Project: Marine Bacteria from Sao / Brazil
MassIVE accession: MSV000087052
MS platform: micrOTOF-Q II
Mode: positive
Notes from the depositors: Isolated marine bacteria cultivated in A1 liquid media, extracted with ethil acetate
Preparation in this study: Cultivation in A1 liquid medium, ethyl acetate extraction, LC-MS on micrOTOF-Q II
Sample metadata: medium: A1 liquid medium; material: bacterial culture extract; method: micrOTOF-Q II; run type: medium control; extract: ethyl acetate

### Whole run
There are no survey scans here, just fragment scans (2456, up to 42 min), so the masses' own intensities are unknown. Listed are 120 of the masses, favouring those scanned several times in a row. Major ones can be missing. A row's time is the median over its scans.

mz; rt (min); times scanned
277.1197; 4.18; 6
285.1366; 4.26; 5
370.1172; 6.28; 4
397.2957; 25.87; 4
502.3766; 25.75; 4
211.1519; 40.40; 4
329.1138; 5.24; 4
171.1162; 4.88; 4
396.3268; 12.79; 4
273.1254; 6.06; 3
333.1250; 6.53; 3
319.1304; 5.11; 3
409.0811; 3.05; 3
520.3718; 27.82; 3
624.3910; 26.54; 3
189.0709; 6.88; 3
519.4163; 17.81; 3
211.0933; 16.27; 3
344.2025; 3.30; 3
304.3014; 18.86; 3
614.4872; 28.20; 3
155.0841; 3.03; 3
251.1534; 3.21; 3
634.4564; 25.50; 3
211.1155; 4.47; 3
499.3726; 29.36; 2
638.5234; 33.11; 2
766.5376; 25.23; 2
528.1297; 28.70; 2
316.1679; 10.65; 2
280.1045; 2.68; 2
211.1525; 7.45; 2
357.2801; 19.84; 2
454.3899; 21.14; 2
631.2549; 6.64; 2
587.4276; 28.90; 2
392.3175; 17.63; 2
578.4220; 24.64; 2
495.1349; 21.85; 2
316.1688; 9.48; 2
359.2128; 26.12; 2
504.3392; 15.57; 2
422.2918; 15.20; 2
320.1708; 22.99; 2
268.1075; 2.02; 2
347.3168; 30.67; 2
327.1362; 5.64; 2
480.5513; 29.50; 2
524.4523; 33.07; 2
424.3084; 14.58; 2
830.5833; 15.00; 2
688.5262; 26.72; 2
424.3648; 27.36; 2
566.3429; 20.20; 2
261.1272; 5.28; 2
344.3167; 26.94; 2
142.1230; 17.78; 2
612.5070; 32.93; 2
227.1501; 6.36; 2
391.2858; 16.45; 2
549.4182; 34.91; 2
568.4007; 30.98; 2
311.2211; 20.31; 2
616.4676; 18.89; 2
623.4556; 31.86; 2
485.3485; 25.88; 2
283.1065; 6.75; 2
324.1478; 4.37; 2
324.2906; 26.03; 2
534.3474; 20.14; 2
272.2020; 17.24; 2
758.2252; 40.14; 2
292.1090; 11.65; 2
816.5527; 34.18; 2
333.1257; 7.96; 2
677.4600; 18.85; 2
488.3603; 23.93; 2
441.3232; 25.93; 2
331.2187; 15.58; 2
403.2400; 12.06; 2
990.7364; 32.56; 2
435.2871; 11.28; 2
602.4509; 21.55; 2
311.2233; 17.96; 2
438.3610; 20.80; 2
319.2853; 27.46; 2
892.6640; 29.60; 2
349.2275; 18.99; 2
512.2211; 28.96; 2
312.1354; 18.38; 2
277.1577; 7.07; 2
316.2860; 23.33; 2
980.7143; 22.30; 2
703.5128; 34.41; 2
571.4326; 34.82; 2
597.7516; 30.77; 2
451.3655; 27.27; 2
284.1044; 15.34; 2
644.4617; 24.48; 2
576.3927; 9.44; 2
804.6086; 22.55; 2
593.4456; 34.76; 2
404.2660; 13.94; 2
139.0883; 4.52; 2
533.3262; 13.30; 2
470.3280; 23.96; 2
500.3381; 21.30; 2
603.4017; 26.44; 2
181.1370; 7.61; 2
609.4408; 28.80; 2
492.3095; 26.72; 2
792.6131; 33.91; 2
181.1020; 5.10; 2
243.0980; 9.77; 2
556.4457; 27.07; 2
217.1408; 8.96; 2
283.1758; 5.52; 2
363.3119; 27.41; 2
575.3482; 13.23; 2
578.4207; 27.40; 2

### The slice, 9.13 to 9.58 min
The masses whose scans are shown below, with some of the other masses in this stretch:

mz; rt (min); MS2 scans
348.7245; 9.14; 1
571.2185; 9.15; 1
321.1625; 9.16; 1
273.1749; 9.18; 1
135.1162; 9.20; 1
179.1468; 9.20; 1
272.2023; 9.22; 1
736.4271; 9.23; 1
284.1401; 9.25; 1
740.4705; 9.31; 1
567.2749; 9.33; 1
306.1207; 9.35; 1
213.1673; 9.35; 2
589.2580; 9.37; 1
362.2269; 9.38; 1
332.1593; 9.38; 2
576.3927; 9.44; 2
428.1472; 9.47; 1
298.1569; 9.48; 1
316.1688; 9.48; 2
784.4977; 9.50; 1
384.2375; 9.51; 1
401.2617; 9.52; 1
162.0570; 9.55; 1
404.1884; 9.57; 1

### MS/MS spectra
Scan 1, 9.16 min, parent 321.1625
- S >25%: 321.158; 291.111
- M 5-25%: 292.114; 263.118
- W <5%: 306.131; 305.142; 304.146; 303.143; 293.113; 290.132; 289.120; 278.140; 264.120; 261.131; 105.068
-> Formula candidates: C20H21N2O2+, score 0.42.

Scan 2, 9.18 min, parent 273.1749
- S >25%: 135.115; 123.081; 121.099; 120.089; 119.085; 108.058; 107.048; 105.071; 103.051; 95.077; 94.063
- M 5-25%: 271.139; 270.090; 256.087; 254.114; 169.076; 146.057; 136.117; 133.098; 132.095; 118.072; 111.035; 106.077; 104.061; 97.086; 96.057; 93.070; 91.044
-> Small ions: 93.070 C7H9+.

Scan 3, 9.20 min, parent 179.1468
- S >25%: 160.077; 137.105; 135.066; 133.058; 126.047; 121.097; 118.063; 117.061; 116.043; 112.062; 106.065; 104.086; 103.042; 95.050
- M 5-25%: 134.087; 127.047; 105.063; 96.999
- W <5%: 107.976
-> Unassigned.

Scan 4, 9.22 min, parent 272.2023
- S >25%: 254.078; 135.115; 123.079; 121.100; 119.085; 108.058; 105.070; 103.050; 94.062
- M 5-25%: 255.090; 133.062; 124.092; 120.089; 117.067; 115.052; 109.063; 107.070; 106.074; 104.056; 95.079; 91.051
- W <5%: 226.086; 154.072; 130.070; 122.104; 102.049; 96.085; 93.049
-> Formula candidates: C18H26NO+, score 0.80. If right, neutral C18H25NO, [M+H]+. Under C18H26NO+: fragments: 135.115 C10H15+, 123.079 C8H11O+, 121.100 C9H13+, 119.085 C9H11+, 105.070 C8H9+.

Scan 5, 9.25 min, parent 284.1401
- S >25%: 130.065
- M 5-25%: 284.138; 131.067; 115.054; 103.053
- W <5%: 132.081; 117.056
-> [M+H]+, C16H17N3O2, O=C1NC(Cc2c[nH]c3ccccc23)C(=O)N2CCCC12, cyclo(L-Trp-L-Pro) [level 2]. (Organic acids and derivatives / Carboxylic acids and derivatives).
Fragment ions:
- 103.053: C8H7+ (loss of C8H11N3O2)
- 130.065: C9H8N+ indolylmethyl (quinolinium)
- 132.081: C9H10N+ (piece *Cc1c[nH]c2ccccc12)
- 284.138: precursor

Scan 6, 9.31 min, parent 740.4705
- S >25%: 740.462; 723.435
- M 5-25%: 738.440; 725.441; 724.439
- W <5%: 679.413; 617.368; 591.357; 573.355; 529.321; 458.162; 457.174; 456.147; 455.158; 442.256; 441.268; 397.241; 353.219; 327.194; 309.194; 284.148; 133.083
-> Tentatively HO-PEG16-OH, OCCOCCOCCOCCOCCOCCOCCOCCOCCOCCOCCOCCOCCOCCOCCOCCO or a related isomer (C32H66O17, [M+NH4]+). (p = 0.63).
Structure candidates for C32H66O17 [M+NH4]+, most likely first:
- HO-PEG16-OH, OCCOCCOCCOCCOCCOCCOCCOCCOCCOCCOCCOCCOCCOCCOCCOCCO, p=0.50
- something else, p=0.50
Fragment ions:
- 397.241: C18H37O9+
- 679.413: C30H63O16+ (loss of C2H7NO)
- 723.435: C32H67O17+ (loss of NH3)
- 740.462: precursor

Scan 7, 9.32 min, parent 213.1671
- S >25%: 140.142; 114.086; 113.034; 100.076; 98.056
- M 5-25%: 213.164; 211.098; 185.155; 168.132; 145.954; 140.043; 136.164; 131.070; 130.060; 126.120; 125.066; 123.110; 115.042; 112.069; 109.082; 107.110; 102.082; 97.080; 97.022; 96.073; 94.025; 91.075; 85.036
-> Not annotated.

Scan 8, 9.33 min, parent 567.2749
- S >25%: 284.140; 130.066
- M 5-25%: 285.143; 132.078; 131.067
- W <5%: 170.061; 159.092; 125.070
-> Appears at about the same time as scan 5, and the two masses fit one molecule, C16H17N3O2, as [M+H]+ there and [2M+H]+ here. That would make the ion C32H35N6O4+.
Fragment ions:
- 130.066: C9H8N+

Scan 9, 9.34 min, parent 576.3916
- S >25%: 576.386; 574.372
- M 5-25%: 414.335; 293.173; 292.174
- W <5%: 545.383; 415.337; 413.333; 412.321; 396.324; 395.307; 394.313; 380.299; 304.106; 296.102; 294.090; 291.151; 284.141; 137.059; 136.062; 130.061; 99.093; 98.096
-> Neutral losses: C6H10O5 to 414.335. Small ions: 98.096 C6H12N+.

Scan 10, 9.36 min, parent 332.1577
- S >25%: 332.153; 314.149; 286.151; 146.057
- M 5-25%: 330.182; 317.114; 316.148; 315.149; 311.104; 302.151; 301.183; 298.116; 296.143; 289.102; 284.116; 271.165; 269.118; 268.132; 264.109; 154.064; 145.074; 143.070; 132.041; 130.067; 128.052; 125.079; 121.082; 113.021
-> Neutral losses: CH2O2 to 286.151.

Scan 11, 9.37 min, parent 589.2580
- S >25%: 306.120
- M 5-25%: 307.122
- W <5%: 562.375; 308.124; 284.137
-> The ion is C32H34N6NaO4+. Another ion of the same compound would help confirm this. (p = 0.98)

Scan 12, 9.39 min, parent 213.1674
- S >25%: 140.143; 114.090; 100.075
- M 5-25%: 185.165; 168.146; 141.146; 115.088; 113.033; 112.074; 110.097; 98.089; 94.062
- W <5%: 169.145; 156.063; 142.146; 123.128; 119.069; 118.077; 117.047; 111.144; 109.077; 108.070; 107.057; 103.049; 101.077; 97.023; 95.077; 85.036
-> Unknown.

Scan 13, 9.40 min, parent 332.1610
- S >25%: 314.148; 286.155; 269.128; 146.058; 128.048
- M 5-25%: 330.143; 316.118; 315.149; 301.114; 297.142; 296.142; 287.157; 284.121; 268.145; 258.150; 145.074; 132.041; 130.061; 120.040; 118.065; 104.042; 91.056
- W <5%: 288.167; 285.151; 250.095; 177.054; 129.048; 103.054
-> Best ion formula, uncertain: C17H22N3O4+. (p = 0.59).
Fragment ions:
- 103.054: C8H7+
- 118.065: C8H8N+
- 128.048: C9H6N+
- 130.061: C4H8N3O2+
- 146.058: C9H8NO+ (loss of C8H14N2O3)
- 177.054: C10H9O3+ (loss of C7H13N3O)
- 250.095: C15H12N3O+
- 268.145: C16H18N3O+ (loss of CH2O2 + H2O)
- 269.128: C16H17N2O2+ (loss of CH5NO2)
- 286.155: C16H20N3O2+ (loss of CH2O2)
- 288.167: C16H22N3O2+ (loss of CO2)
- 314.148: C17H20N3O3+ (loss of H2O)

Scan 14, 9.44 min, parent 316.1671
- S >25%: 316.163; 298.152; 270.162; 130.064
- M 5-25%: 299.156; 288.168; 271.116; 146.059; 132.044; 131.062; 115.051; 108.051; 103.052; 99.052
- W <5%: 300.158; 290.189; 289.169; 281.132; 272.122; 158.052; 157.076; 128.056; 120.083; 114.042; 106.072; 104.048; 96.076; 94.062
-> Ion C17H22N3O3+, likely [M+H]+ of C17H21N3O3; structure open. (p = 0.89).
Structure candidates for C17H21N3O3 [M+H]+, most likely first:
- CC(C)CC1NC(=O)C2CC3(O)c4ccccc4NC3N2C1=O, p=0.09
- CC(C)CC1NC(=O)C(Cc2cn(O)c3ccccc23)NC1=O, p=0.07
- CC(C)CC1NC(=O)C(C(O)c2c[nH]c3ccccc23)NC1=O, p=0.04
- something else, p=0.80
Fragment ions:
- 130.064: C9H8N+ (loss of C8H14N2O3)
- 132.044: C8H6NO+ (loss of C9H16N2O2)
- 146.059: C9H8NO+ (loss of C8H14N2O2)
- 288.168: C16H22N3O2+ (loss of CO)
- 298.152: C17H20N3O2+ (loss of H2O)
- 316.163: precursor

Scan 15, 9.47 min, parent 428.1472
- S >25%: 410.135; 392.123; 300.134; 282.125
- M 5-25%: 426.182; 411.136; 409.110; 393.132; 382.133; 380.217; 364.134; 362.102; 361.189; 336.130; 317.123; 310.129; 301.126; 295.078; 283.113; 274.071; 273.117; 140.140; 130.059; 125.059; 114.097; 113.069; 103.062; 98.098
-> Best ion formula, uncertain: C21H22N3O7+. (p = 0.59).
Fragment ions:
- 125.059: C7H9O2+
- 130.059: C4H8N3O2+
- 274.071: C14H12NO5+ (loss of C7H10N2O2)
- 295.078: C14H15O7+ (loss of C7H7N3)
- 300.134: C16H18N3O3+ (loss of C5H4O4)
- 392.123: C21H18N3O5+ (loss of 2 H2O)
- 410.135: C21H20N3O6+ (loss of H2O)

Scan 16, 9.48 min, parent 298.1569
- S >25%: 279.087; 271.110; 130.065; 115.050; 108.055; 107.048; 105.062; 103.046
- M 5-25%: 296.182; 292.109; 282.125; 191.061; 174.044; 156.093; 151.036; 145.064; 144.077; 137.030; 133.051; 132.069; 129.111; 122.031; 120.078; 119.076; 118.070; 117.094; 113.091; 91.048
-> Best ion formula, uncertain: C17H20N3O2+.

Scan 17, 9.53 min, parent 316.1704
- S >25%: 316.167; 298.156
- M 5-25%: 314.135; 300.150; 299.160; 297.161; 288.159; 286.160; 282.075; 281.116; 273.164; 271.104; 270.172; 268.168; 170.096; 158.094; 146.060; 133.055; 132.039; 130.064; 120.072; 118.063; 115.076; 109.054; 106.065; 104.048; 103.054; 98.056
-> Ion C17H22N3O3+, likely [M+H]+ of C17H21N3O3; structure open. A better scan would help confirm this. (p = 0.75).
Structure candidates for C17H21N3O3 [M+H]+, most likely first:
- CC(C)CC1NC(=O)C2CC3(O)c4ccccc4NC3N2C1=O, p=0.13
- CC(C)CC1NC(=O)C(Cc2cn(O)c3ccccc23)NC1=O, p=0.05
- CC(C)CC1NC(=O)C(C(O)c2c[nH]c3ccccc23)NC1=O, p=0.03
- something else, p=0.79
Fragment ions:
- 103.054: C8H7+
- 104.048: C7H6N+
- 106.065: C7H8N+
- 118.063: C8H8N+ (loss of C9H14N2O3)
- 130.064: C9H8N+ (loss of C8H14N2O3)
- 132.039: C3H6N3O3+ (loss of C14H16)
- 146.060: C9H8NO+ (loss of C8H14N2O2)
- 158.094: C11H12N+ (loss of C6H10N2O3)
- 170.096: C12H12N+ (loss of C5H10N2O3)
- 271.104: C15H15N2O3+ (loss of C2H7N)
- 298.156: C17H20N3O2+ (loss of H2O)
- 316.167: precursor

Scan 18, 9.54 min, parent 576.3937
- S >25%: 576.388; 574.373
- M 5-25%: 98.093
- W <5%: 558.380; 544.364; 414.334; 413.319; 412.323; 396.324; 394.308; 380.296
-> The ion is C33H54NO7+.

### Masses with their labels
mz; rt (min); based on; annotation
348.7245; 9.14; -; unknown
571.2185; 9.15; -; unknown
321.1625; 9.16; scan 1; unknown
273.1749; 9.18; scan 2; unknown
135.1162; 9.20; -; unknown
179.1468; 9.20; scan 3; unknown
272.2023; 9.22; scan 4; unknown
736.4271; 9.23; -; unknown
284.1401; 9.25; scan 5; putatively cyclo(L-Trp-L-Pro), C16H17N3O2 [M+H]+
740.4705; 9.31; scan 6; tentatively HO-PEG16-OH or an isomer, C32H66O17 [M+NH4]+, usually a lab contaminant
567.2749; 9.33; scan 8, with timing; probably [2M+H]+ of the molecule that gives 284.1401 (putatively cyclo(L-Trp-L-Pro))
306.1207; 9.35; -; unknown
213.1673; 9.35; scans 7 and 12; unknown
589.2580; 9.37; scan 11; probably C32H34N6NaO4+
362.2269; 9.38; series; probably a PEG-type polymer or detergent, one of a series 44.026 Da apart in neutral mass
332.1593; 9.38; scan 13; tentatively C17H22N3O4+
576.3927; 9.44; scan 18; probably C33H54NO7+
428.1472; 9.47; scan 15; tentatively C21H22N3O7+
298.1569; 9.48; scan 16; tentatively C17H20N3O2+
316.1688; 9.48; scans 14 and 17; probably C17H21N3O3 [M+H]+
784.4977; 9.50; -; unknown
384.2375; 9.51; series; probably a PEG-type polymer or detergent, one of a series 44.026 Da apart in neutral mass
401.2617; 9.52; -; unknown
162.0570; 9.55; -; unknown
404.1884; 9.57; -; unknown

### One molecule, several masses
- At 9.25 min, 2 masses probably come from one molecule, putatively cyclo(L-Trp-L-Pro) (C16H17N3O2): 284.1401 [M+H]+ and 567.2749 [2M+H]+.